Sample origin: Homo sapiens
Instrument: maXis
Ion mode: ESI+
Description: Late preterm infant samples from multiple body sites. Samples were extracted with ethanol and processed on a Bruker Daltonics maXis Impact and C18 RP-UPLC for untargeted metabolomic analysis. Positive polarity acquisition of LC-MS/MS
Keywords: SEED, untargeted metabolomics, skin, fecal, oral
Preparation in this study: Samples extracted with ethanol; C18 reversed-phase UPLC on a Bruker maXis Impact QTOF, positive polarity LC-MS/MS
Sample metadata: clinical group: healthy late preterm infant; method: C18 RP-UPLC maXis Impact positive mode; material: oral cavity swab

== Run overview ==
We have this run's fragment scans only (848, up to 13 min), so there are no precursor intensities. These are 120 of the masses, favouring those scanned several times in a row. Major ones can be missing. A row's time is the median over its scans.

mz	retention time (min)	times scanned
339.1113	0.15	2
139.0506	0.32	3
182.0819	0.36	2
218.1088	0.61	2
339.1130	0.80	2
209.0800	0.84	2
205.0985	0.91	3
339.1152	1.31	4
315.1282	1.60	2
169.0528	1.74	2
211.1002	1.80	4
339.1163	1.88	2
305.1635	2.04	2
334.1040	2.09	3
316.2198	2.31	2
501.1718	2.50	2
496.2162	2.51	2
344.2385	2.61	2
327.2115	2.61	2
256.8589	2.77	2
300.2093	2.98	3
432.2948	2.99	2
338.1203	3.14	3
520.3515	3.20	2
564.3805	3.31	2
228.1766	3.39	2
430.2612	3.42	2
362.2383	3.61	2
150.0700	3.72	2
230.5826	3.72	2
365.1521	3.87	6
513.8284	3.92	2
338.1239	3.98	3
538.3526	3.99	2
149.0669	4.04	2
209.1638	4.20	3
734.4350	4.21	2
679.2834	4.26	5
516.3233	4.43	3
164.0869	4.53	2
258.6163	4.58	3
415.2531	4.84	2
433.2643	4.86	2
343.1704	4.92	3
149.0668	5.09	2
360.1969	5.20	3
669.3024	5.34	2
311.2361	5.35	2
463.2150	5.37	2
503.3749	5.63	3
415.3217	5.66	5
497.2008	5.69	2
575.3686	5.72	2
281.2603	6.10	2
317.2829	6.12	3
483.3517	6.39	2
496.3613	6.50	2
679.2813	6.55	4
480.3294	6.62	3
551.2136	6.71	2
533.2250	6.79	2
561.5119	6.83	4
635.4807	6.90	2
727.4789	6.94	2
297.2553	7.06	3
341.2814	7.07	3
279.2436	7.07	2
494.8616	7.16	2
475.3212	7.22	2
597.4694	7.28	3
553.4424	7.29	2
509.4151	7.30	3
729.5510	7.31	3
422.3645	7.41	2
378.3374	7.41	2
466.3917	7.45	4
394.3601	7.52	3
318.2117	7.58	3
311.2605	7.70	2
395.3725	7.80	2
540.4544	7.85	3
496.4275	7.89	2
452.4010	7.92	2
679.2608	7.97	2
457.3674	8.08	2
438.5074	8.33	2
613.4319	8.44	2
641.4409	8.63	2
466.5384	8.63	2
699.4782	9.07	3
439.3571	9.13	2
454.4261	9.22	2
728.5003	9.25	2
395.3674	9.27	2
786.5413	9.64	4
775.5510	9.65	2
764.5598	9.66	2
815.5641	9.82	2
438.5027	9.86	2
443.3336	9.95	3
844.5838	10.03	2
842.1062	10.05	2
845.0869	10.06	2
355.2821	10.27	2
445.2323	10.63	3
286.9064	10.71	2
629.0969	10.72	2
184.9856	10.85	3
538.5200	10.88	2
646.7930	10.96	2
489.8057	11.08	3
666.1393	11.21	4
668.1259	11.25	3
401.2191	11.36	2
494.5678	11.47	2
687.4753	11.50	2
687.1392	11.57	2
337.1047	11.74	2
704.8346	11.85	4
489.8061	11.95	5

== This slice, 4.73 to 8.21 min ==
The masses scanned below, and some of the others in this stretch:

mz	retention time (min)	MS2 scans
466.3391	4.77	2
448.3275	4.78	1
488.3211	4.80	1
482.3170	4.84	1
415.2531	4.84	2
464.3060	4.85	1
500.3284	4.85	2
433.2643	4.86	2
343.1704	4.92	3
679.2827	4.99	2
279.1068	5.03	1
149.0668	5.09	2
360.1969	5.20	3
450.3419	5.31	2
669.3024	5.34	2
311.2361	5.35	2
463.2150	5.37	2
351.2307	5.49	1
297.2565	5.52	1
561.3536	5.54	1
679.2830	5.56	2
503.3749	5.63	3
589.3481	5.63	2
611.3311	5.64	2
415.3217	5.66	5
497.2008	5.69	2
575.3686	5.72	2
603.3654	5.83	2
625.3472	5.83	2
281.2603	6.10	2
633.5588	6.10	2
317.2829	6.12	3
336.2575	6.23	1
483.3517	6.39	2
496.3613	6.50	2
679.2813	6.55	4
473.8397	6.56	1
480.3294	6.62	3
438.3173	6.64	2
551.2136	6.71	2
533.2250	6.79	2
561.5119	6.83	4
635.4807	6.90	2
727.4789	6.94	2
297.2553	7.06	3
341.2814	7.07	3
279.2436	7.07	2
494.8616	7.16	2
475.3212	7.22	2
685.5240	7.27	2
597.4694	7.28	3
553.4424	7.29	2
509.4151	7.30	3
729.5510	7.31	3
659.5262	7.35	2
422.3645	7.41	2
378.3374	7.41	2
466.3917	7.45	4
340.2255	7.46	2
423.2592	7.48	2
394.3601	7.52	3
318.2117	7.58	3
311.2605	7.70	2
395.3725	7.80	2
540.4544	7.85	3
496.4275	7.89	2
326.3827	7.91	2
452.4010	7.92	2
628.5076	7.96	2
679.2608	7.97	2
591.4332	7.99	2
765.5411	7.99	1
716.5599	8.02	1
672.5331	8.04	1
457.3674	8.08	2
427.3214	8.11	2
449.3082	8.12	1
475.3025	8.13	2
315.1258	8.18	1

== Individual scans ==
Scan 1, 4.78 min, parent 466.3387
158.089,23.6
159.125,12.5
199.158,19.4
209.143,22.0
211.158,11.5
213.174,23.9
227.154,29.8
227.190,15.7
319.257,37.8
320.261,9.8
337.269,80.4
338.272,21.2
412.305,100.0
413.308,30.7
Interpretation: Mass differences fit 3 H2O to 412.305.

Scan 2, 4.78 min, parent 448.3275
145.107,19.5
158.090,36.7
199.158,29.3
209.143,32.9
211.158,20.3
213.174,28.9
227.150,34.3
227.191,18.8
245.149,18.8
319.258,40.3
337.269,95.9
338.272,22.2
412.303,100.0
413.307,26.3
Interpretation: Mass differences fit 2 H2O to 412.303.

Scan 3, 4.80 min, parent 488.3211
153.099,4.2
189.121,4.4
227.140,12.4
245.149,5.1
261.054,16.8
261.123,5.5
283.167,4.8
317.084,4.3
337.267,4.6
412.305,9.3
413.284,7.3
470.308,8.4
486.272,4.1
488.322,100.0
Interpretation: Mass differences fit H2O to 470.308.

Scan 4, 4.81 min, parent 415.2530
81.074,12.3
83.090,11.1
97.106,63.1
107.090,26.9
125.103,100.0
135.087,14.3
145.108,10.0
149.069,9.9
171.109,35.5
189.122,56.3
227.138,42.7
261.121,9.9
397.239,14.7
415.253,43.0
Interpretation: Mass differences fit H2O to 397.239.

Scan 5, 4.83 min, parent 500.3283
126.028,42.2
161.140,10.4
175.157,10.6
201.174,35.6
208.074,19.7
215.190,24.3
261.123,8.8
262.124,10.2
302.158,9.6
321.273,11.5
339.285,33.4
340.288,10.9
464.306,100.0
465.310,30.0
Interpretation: Mass differences fit 2 H2O to 464.306. Small ions: 161.140 C6H17N4O+.

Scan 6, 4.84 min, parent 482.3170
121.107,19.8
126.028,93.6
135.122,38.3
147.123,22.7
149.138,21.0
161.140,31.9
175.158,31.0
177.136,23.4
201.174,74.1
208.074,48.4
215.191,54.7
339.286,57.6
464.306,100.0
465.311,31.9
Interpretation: Mass differences fit H2O to 464.306. Small ions: 161.140 C6H17N4O+.

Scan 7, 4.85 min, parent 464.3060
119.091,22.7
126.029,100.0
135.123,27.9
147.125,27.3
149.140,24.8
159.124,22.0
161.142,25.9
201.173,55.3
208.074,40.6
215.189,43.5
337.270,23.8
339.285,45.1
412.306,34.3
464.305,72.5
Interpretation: Small ions: 161.142 C6H17N4O+, 149.140 C5H17N4O+, 147.125 C5H15N4O+.

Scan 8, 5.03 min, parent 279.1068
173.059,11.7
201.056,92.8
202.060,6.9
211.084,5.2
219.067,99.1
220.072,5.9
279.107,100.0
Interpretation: Ranked ion formulas (unconfirmed): C12H15N4O4+, score 0.11.

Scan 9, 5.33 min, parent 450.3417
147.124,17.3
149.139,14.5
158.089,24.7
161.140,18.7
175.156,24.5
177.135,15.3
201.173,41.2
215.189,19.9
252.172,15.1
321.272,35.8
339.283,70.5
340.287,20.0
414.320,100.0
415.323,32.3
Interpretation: Mass differences fit 2 H2O to 414.320. Small ions: 161.140 C6H17N4O+, 149.139 C5H17N4O+, 147.124 C5H15N4O+.

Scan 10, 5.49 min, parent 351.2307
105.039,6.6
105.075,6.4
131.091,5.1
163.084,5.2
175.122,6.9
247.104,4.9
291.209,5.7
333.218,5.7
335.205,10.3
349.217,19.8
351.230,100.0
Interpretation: Mass differences fit H2O to 333.218, C2H4O2 to 291.209.

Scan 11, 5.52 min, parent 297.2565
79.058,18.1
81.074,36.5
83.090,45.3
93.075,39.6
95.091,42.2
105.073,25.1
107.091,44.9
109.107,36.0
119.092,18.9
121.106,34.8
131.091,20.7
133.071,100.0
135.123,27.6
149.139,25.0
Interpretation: Small ions: 149.139 C5H17N4O+.

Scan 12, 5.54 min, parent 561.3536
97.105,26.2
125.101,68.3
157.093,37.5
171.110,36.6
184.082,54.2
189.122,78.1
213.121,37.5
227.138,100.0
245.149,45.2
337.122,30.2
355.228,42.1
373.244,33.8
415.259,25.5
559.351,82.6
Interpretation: No annotation.

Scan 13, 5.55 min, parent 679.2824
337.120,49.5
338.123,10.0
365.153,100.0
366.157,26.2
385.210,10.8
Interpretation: Ranked ion formulas (unconfirmed): C30H47O17+, score 0.50.

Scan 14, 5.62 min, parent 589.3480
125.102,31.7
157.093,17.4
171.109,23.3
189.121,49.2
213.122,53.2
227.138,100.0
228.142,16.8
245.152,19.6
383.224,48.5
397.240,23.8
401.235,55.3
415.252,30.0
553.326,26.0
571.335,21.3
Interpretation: Mass differences fit H2O to 571.335, 2 H2O to 553.326.

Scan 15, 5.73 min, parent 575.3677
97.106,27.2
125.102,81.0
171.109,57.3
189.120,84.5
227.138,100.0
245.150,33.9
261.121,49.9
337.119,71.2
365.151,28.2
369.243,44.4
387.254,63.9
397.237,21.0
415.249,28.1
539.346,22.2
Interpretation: Mass differences fit 2 H2O to 539.346.

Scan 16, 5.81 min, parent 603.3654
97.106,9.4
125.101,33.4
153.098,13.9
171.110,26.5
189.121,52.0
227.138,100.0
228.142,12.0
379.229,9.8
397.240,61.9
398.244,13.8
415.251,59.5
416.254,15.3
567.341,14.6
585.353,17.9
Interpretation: Mass differences fit H2O to 585.353, 2 H2O to 567.341.

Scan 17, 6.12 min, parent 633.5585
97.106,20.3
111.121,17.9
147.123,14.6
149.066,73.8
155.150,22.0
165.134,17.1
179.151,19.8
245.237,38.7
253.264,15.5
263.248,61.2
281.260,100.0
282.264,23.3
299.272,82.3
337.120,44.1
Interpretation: Small ions: 147.123 C5H15N4O+.

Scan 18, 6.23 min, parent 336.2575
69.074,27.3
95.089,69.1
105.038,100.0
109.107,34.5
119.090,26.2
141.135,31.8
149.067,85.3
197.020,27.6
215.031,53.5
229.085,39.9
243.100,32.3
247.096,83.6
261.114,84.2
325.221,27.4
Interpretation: Best ion formula, uncertain: C20H34NO3+. Much of the strong signal is not assigned to this ion.

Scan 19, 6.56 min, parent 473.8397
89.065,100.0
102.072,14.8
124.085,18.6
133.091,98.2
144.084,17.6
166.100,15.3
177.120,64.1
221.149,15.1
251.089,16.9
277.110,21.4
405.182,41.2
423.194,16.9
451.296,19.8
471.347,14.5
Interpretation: Not annotated.

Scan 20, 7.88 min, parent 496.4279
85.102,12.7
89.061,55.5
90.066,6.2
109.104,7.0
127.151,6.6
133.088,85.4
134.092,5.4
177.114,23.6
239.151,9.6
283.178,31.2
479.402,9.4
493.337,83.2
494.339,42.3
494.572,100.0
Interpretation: Small ions: 89.061 C4H9O2+, 85.102 C6H13+.

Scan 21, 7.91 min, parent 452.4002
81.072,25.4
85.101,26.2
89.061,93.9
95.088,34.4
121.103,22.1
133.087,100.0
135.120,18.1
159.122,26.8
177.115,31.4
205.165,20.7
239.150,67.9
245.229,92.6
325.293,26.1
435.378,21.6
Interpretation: Tentatively CCCCCCCCCCCCCCOCCOCCOCCOCCOCCO or a related isomer (C24H50O6, [M+NH4]+). This scan alone may not settle the call. Confidence 0.52.
Annotated peaks:
  81.072: C6H9+
  85.101: C6H13+
  121.103: C9H13+
  239.150: C10H23O6+
  245.229: C18H29+

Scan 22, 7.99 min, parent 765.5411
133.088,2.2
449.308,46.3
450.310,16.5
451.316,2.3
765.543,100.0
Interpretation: Best ion formula, uncertain: C42H79NaO8P+. Another ion of the same compound would help confirm this.

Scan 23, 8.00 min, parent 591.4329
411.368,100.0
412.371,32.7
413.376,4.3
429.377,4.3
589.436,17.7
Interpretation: Best ion formula, uncertain: C35H59O7+. This scan alone may not settle the call. Confidence 0.66.
Annotated peaks:
  411.368: C29H47O+ loss of C6H12O6
  429.377: C29H49O2+ loss of C6H10O5
Structure candidates for C35H58O7 [M+H]+, most likely first:
  CCC(CCC(C)C1CCC2C3C(=O)C=C4CC(OC5OC(CO)C(O)C(O)C5O)CCC4(C)C3CCC12C)C(C)C 0.30
  none of these 0.70

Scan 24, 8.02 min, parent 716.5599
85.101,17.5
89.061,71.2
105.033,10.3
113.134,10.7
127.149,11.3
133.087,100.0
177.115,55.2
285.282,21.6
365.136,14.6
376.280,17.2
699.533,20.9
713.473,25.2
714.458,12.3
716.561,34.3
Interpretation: Best ion formula, uncertain: C36H78NO12+. This scan alone may not settle the call. Confidence 0.64.
Annotated peaks:
  85.101: C6H13+
  89.061: C4H9O2+
  105.033: C7H5O+
  113.134: C8H17+
  127.149: C9H19+
  133.087: C6H13O3+
  285.282: C18H37O2+
  699.533: C36H75O12+ loss of NH3
  716.561: C36H78NO12+ precursor

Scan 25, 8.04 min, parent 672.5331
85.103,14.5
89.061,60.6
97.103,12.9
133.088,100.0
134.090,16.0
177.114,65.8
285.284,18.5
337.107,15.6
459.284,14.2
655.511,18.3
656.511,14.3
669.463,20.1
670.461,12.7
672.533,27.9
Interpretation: Best ion formula, uncertain: C34H74NO11+. This scan alone may not settle the call. Confidence 0.73.
Annotated peaks:
  85.103: C6H13+
  89.061: C4H9O2+
  97.103: C7H13+
  133.088: C6H13O3+
  177.114: C8H17O4+
  459.284: C20H43O11+
  672.533: C34H74NO11+ precursor
Structure candidates for C34H70O11 [M+NH4]+, most likely first:
  CCCCCCCCCCCCCCOCCOCCOCCOCCOCCOCCOCCOCCOCCOCCO 0.24
  CCCCCCCOCCOCCOCCOCCOCCOCCOCCOCCOCCOCCOCCCCCCC 0.04
  CCCCCCCCOCCOCCOCCOCCOCCOCCOCCOCCOCCOCCOCCCCCC 0.03
  none of these 0.69

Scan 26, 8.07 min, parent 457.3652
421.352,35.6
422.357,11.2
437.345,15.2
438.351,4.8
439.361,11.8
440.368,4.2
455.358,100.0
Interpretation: Ranked ion formulas (unconfirmed): C30H49O3+, score 0.30.

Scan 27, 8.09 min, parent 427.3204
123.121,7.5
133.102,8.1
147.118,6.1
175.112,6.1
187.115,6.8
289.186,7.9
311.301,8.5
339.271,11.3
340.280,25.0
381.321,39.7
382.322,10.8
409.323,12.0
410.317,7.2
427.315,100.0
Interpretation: No confident match or formula.

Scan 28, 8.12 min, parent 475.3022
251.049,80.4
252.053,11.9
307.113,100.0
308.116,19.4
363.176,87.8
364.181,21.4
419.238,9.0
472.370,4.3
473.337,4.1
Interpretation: C28H44O4P+; most likely C28H43O4P as [M+H]+. No structure assigned. Confidence 0.89. Likely class: Organic phosphoric acids and derivatives.
Annotated peaks:
  307.113: C16H20O4P+ loss of C12H24
  363.176: C20H28O4P+ loss of C8H16
  419.238: C24H36O4P+ loss of C4H8

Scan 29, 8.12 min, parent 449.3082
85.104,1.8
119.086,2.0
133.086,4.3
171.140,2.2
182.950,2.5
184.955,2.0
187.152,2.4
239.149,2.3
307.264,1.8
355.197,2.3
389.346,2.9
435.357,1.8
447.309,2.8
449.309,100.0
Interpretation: Best ion formula, uncertain: C28H42NaO3+. Another ion of the same compound would help confirm this.

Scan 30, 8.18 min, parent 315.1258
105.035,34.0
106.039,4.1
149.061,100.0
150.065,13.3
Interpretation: [M+H]+ of C18H18O5; probably Diethylene glycol dibenzoate, O=C(OCCOCCOC(=O)c1ccccc1)c1ccccc1 or a near isomer. Confidence 0.89.
Annotated peaks:
  105.035: C7H5O+
  149.061: C9H9O2+ loss of C9H10O3
Structure candidates for C18H18O5 [M+H]+, most likely first:
  Diethylene glycol dibenzoate, O=C(OCCOCCOC(=O)c1ccccc1)c1ccccc1 0.45
  none of these 0.55

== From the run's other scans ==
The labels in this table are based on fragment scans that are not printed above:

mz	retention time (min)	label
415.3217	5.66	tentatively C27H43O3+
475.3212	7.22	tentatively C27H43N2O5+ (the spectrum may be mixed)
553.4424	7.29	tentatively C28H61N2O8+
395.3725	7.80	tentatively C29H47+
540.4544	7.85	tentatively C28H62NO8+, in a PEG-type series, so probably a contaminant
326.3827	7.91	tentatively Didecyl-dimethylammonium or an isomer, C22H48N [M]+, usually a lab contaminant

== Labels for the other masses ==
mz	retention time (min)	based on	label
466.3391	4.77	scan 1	unknown
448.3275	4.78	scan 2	unknown
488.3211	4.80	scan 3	unknown
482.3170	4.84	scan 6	unknown
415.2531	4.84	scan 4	unknown
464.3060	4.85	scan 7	unknown
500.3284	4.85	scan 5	unknown
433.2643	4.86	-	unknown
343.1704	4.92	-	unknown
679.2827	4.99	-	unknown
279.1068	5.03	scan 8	unknown
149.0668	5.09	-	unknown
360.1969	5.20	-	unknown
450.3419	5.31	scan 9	unknown
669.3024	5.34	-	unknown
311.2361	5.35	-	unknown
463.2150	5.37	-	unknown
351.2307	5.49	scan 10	unknown
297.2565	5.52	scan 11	unknown
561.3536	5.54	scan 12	unknown
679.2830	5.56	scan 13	unknown
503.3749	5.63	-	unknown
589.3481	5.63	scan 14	unknown
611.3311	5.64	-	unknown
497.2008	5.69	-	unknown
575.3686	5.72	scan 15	unknown
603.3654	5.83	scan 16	unknown
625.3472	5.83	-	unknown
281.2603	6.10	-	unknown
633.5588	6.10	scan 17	unknown
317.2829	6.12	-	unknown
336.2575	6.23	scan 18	tentatively C20H34NO3+ (the spectrum may be mixed)
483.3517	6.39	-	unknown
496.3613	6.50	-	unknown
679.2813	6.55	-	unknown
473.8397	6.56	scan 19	unknown
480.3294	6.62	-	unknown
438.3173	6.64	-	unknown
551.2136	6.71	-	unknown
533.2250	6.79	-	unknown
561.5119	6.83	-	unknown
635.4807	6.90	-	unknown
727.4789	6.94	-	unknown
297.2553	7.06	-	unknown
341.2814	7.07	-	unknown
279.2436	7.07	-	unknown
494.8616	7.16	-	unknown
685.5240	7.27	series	probably an ethoxylated polymer, in a series 44.026 Da apart in neutral mass
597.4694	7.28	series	probably an ethoxylated polymer, in a series 44.026 Da apart in neutral mass
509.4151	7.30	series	probably an ethoxylated polymer, in a series 44.026 Da apart in neutral mass
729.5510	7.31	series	probably an ethoxylated polymer, in a series 44.026 Da apart in neutral mass
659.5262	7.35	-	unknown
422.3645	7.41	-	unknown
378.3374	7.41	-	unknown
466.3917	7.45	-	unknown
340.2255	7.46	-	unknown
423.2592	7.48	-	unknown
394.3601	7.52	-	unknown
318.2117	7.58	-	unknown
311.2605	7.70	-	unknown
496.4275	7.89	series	probably an ethoxylated polymer, in a series 44.026 Da apart in neutral mass
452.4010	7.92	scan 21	tentatively CCCCCCCCCCCCCCOCCOCCOCCOCCOCCO or an isomer, C24H50O6 [M+NH4]+, usually a lab contaminant
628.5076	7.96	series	probably an ethoxylated polymer, in a series 44.026 Da apart in neutral mass
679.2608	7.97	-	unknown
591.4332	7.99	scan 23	tentatively C35H59O7+
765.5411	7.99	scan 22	tentatively C42H79NaO8P+
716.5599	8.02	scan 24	tentatively C36H78NO12+, in a PEG-type series, so probably a contaminant
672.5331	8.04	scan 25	tentatively C34H74NO11+, in a PEG-type series, so probably a contaminant
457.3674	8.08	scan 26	unknown
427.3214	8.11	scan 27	unknown
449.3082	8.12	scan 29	tentatively C28H42NaO3+
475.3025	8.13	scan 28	probably C28H43O4P [M+H]+
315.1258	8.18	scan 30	likely Diethylene glycol dibenzoate or an isomer, C18H18O5 [M+H]+, usually a lab contaminant